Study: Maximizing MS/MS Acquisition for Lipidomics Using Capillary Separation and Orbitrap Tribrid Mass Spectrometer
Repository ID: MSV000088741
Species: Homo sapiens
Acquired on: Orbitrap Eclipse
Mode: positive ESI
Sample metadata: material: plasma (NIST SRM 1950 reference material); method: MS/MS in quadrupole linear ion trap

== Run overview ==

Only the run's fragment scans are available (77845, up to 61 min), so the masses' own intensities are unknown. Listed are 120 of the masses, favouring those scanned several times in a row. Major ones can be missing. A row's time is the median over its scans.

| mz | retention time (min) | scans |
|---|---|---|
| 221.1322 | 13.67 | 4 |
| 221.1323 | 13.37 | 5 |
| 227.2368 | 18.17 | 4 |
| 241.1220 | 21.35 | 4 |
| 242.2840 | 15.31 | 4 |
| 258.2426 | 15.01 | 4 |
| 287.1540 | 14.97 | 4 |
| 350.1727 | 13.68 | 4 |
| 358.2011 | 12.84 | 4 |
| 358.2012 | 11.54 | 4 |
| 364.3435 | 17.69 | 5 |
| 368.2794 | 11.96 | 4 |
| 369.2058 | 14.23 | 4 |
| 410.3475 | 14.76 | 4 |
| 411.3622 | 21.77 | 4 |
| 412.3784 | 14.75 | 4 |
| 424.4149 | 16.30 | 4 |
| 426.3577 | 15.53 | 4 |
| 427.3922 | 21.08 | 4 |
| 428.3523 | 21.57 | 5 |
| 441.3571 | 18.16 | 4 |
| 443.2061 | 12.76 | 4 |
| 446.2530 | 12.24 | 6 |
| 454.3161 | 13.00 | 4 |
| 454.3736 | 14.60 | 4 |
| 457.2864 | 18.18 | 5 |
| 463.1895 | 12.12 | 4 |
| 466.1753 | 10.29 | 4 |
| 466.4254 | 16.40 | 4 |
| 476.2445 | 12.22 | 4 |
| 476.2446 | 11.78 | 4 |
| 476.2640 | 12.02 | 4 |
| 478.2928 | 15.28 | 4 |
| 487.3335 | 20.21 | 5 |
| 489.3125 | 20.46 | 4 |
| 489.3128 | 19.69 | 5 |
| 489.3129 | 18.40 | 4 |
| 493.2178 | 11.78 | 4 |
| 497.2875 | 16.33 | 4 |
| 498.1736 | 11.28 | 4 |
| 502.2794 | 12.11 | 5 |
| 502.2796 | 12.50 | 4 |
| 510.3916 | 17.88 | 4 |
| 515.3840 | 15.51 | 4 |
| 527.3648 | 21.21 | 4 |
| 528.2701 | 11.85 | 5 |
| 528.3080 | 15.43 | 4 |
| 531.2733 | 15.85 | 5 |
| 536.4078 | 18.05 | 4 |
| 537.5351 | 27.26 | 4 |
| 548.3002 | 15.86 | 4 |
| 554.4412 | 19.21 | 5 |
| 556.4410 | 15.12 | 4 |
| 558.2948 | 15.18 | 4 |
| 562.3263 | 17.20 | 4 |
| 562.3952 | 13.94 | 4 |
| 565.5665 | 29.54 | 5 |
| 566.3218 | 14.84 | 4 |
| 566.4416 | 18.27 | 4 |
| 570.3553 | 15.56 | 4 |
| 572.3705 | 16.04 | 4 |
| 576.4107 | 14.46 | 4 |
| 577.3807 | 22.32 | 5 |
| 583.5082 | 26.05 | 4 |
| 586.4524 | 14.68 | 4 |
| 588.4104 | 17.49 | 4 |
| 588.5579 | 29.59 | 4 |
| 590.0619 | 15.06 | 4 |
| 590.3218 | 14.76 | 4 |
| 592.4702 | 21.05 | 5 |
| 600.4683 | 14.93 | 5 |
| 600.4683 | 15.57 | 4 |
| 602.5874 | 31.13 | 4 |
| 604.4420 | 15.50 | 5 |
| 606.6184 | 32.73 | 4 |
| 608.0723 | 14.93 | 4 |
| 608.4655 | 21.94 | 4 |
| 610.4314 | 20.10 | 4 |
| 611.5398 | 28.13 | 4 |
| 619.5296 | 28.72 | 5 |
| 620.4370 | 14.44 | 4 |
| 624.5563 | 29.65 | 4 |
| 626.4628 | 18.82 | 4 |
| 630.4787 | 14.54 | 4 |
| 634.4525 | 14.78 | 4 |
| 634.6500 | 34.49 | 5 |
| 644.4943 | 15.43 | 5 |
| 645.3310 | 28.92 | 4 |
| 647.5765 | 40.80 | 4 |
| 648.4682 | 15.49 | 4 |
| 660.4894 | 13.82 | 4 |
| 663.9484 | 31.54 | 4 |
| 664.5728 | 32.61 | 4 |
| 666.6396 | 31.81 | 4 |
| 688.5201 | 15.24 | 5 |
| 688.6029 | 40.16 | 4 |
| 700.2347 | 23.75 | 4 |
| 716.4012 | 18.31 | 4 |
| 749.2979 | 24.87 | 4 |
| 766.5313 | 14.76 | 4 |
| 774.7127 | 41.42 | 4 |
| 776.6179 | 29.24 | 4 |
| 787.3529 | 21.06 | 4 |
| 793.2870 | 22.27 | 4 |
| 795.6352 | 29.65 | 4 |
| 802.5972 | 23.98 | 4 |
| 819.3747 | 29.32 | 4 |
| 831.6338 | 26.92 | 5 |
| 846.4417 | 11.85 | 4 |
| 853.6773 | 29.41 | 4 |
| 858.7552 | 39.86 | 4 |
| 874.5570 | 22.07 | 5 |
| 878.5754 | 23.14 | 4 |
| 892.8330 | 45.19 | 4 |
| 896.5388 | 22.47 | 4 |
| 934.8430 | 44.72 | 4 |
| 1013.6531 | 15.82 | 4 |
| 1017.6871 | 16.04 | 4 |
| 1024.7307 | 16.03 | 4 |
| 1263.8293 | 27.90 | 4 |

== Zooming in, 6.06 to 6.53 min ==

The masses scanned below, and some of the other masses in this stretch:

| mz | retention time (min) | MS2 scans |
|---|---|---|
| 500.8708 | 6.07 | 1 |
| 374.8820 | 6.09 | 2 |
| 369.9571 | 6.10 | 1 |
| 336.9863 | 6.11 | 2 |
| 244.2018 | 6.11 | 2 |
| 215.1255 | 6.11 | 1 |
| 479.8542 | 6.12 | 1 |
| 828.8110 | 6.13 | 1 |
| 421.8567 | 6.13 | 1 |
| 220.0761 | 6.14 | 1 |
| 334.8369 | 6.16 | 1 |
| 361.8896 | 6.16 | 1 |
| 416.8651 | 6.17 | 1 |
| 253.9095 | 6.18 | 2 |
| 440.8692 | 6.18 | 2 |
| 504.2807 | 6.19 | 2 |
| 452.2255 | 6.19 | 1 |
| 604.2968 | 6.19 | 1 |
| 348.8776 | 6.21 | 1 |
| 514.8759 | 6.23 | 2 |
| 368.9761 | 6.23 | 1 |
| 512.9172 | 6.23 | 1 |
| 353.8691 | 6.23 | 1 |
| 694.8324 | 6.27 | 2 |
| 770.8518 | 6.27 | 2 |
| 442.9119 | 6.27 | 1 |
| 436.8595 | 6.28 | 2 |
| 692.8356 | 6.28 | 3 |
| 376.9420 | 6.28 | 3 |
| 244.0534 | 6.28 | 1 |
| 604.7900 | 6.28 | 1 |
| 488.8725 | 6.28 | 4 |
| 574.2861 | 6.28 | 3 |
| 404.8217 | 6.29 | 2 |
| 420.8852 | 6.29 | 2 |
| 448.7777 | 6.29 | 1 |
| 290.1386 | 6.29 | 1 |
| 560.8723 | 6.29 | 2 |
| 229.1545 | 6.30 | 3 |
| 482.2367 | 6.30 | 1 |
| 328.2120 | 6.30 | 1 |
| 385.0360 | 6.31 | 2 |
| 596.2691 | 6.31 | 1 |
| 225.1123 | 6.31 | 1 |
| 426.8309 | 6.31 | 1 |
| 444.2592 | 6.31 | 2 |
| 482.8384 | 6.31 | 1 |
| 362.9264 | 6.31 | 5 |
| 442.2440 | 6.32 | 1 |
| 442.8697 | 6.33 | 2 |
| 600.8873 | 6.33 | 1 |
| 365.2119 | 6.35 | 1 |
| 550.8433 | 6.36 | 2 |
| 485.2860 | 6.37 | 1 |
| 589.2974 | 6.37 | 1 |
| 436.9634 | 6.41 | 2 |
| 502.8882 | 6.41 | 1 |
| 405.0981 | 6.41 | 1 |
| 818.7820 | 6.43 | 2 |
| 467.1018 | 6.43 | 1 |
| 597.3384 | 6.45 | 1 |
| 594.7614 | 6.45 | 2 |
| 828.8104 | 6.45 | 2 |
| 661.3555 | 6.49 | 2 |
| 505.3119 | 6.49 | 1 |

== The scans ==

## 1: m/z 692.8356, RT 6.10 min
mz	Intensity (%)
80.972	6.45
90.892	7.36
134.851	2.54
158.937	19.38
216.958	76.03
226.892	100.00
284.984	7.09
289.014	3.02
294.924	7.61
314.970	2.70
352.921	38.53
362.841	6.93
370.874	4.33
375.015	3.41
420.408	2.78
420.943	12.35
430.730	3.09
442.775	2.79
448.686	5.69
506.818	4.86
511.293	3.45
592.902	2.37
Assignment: Reads as inorganic or metal-containing ion.

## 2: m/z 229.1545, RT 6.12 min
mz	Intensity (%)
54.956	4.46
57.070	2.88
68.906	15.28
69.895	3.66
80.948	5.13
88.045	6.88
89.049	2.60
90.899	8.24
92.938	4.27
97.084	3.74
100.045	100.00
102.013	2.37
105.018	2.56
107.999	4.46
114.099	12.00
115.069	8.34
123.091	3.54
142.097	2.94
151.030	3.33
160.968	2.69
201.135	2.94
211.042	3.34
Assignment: Ion formula probably C11H21N2O3+. This scan alone may not settle the call. Much of the strong signal is not assigned to this ion.

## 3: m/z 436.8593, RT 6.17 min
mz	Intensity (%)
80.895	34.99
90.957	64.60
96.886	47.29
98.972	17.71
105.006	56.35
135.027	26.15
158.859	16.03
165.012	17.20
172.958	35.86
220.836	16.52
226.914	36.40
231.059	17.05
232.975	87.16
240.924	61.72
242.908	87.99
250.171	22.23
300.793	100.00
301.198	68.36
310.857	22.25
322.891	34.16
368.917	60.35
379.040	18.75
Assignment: Reads as inorganic or metal-containing ion.

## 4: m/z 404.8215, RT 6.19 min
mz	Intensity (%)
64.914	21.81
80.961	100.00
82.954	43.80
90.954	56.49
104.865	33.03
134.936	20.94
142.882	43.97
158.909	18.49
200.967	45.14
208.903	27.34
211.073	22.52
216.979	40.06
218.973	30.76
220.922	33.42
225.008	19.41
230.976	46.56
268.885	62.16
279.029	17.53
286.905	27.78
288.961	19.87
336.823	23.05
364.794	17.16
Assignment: Reads as inorganic or metal-containing ion.

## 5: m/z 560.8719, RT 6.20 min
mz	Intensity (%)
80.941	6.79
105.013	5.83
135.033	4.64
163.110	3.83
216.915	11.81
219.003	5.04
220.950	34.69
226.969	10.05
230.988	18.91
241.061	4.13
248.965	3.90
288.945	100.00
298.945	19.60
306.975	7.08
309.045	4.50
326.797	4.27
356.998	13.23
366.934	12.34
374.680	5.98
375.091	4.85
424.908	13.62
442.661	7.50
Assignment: Reads as inorganic or metal-containing ion.

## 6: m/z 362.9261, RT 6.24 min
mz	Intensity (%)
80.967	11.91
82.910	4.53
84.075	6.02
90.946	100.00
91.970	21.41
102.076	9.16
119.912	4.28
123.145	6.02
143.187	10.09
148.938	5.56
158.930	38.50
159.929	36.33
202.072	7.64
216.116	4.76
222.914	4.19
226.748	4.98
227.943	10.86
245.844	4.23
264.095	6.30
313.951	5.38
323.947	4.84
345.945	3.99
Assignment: Reads as salt cluster ion.

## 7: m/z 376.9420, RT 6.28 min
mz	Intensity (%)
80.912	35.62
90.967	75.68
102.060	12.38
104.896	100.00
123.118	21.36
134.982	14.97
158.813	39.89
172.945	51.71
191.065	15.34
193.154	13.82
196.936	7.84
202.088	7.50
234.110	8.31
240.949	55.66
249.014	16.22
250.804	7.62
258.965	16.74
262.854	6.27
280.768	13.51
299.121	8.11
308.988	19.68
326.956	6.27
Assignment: Reads as inorganic or metal-containing ion.

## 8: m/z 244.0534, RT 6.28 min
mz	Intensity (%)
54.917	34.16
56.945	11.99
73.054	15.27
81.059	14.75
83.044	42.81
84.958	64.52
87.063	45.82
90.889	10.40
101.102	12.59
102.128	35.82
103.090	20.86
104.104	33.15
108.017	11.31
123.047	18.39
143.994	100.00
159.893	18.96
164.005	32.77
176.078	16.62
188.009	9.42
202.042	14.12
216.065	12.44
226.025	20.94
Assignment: Precursor loses C2H2O to 202.042. Formula: undetermined. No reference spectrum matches.

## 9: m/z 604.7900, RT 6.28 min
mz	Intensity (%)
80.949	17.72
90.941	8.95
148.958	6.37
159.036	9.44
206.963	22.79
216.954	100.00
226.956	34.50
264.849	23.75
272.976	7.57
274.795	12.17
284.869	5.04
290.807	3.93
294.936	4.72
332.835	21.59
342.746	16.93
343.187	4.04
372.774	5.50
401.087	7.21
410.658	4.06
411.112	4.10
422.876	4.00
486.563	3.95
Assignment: Reads as inorganic or metal-containing ion.

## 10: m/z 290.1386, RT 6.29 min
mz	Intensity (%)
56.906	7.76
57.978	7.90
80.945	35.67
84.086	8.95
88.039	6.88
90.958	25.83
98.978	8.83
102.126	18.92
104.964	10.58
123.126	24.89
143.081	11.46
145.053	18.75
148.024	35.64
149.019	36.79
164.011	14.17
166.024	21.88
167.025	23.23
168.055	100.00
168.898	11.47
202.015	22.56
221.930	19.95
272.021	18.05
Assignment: Ion formula probably C16H20NO4+. This scan alone may not settle the call. Much of the strong signal is not assigned to this ion.

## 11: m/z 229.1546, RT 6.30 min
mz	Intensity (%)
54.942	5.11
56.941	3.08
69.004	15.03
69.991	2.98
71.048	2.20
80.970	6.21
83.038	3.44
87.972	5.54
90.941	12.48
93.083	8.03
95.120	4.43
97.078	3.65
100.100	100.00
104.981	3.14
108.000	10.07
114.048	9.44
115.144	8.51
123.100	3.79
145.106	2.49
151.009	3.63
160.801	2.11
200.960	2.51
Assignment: Ion formula probably C11H21N2O3+. This scan alone may not settle the call.

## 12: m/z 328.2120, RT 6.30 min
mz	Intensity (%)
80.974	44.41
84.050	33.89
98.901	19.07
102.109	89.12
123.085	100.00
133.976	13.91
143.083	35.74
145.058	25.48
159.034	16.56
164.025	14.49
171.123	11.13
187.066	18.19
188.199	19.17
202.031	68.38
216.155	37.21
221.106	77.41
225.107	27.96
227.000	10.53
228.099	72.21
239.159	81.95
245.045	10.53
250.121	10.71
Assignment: Ion formula probably C17H30NO5+. Much of the strong signal is not assigned to this ion.

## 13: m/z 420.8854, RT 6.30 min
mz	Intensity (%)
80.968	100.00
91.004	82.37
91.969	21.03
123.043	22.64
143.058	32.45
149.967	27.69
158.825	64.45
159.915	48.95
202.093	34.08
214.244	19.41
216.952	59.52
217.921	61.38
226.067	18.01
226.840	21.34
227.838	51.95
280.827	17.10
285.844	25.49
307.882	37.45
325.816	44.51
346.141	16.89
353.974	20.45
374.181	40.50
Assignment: Reads as inorganic or metal-containing ion. This scan alone may not settle the call.

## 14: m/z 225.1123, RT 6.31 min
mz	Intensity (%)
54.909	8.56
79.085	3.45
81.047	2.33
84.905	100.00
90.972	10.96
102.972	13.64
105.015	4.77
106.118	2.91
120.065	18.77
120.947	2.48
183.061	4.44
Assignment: The ion is C12H17O4+. This scan alone may not settle the call. Much of the strong signal is not assigned to this ion.

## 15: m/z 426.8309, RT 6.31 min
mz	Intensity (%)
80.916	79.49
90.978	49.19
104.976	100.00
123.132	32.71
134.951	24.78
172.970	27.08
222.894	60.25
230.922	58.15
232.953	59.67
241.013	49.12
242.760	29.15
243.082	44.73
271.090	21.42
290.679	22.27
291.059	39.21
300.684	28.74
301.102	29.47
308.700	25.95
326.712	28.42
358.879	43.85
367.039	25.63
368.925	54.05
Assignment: Reads as inorganic or metal-containing ion.

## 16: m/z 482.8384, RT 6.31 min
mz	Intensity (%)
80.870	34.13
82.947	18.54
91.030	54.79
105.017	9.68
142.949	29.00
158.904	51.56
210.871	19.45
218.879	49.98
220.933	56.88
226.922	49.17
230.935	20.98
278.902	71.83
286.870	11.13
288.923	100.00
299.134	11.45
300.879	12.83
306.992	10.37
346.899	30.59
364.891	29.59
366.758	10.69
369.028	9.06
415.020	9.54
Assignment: Reads as inorganic or metal-containing ion.

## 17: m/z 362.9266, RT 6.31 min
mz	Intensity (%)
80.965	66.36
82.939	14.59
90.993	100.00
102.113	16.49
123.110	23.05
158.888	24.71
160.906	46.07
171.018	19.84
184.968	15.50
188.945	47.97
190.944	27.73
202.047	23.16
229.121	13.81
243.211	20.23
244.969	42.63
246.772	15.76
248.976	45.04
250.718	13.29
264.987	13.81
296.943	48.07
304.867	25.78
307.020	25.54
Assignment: Reads as salt cluster ion.

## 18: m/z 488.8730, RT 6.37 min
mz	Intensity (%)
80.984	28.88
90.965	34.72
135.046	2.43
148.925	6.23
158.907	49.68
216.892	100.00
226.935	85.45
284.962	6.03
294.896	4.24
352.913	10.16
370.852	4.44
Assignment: Reads as inorganic or metal-containing ion.

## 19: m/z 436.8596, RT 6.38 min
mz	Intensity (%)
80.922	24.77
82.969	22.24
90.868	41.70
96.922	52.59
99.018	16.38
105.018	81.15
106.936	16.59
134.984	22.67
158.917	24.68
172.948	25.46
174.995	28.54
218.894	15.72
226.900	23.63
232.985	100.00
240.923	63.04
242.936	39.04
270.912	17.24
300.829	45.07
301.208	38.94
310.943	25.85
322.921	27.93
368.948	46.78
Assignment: Reads as inorganic or metal-containing ion.

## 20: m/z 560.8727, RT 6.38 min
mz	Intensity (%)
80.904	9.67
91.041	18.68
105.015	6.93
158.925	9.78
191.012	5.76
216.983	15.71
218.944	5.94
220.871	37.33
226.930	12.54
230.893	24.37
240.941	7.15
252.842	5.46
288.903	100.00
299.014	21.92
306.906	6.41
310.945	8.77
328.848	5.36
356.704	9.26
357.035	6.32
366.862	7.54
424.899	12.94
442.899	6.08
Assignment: Reads as inorganic or metal-containing ion.

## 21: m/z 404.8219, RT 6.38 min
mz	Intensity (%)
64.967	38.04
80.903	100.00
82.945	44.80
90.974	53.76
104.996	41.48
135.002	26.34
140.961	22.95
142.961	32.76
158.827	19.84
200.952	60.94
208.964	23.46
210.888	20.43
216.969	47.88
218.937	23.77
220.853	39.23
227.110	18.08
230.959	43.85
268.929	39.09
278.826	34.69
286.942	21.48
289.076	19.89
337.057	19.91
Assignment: Reads as inorganic or metal-containing ion.

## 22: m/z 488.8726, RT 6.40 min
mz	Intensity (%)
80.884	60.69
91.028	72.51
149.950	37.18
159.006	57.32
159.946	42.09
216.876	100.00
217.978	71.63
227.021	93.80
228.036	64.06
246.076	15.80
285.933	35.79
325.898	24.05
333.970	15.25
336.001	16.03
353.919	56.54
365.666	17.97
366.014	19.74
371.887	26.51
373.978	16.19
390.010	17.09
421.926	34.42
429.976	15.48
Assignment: Reads as inorganic or metal-containing ion. This scan alone may not settle the call.

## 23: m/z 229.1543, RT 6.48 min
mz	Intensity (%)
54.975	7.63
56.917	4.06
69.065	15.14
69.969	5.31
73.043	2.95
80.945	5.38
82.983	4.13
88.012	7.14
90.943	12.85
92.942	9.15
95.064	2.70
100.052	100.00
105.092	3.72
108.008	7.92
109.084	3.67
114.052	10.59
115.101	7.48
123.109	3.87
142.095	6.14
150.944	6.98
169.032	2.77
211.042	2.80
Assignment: Ion formula probably C11H21N2O3+. This scan alone may not settle the call.

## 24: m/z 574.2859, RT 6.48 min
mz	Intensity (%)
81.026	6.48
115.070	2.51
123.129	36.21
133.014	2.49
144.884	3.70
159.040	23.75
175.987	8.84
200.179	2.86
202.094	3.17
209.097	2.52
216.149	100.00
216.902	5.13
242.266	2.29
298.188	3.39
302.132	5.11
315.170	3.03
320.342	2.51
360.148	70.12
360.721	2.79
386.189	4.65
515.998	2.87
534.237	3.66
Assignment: Ion formula probably C27H44NO12+. This scan alone may not settle the call.

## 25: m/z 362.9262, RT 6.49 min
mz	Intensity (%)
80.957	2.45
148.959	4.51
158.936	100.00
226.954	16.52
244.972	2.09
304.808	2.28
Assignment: Reads as salt cluster ion.

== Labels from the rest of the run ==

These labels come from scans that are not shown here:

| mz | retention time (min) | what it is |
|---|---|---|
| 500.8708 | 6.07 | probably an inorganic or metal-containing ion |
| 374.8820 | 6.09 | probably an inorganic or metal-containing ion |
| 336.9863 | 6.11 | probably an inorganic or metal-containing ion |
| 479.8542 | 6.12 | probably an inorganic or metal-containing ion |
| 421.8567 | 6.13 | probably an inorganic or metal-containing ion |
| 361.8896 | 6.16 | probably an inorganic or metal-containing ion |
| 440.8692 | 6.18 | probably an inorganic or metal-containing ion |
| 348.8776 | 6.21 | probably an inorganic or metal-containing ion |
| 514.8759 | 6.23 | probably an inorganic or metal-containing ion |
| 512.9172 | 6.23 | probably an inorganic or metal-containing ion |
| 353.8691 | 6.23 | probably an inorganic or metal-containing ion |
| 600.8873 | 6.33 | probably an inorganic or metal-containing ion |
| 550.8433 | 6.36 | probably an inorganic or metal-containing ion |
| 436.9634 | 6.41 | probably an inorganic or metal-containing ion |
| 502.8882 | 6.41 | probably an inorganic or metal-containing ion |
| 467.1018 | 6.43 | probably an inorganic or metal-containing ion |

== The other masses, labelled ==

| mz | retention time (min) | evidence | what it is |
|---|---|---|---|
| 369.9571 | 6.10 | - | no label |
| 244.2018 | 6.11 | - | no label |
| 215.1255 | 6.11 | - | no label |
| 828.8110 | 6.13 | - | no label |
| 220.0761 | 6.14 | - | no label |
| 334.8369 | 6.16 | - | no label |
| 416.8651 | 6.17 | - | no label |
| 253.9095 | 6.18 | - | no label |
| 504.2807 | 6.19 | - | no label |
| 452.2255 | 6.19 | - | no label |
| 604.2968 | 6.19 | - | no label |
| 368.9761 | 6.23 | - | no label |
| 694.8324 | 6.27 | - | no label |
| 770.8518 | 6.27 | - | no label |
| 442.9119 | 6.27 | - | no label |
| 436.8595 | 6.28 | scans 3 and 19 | probably an inorganic or metal-containing ion |
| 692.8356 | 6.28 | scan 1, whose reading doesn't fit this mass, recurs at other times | no label (perhaps background, or a peak's tail) |
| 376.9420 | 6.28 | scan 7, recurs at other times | probably an inorganic or metal-containing ion (perhaps background, or a peak's tail) |
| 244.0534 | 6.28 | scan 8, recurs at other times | no label (perhaps background, or a peak's tail) |
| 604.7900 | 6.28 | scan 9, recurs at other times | probably an inorganic or metal-containing ion (perhaps background, or a peak's tail) |
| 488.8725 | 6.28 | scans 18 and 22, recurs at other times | probably an inorganic or metal-containing ion (perhaps background, or a peak's tail) |
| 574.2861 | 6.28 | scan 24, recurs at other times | tentatively C27H44NO12+ (perhaps background, or a peak's tail) |
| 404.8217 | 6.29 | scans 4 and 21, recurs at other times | probably an inorganic or metal-containing ion (perhaps background, or a peak's tail) |
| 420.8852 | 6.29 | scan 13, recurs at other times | probably an inorganic or metal-containing ion (perhaps background, or a peak's tail) |
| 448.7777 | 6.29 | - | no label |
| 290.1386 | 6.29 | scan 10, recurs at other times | tentatively C16H20NO4+ (the spectrum may be mixed) (perhaps background, or a peak's tail) |
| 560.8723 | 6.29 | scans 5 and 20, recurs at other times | probably an inorganic or metal-containing ion (perhaps background, or a peak's tail) |
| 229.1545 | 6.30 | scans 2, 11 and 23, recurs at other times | tentatively C11H21N2O3+ (the spectrum may be mixed) (perhaps background, or a peak's tail) |
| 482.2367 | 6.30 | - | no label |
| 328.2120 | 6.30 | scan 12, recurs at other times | tentatively C17H30NO5+ (the spectrum may be mixed) (perhaps background, or a peak's tail) |
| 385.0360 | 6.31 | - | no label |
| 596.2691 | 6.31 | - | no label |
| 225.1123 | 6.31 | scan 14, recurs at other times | probably C12H17O4+ (the spectrum may be mixed) (perhaps background, or a peak's tail) |
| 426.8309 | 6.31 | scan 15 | probably an inorganic or metal-containing ion |
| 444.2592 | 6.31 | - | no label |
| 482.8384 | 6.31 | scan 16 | probably an inorganic or metal-containing ion |
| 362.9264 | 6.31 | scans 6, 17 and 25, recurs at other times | probably a salt cluster ion (perhaps background, or a peak's tail) |
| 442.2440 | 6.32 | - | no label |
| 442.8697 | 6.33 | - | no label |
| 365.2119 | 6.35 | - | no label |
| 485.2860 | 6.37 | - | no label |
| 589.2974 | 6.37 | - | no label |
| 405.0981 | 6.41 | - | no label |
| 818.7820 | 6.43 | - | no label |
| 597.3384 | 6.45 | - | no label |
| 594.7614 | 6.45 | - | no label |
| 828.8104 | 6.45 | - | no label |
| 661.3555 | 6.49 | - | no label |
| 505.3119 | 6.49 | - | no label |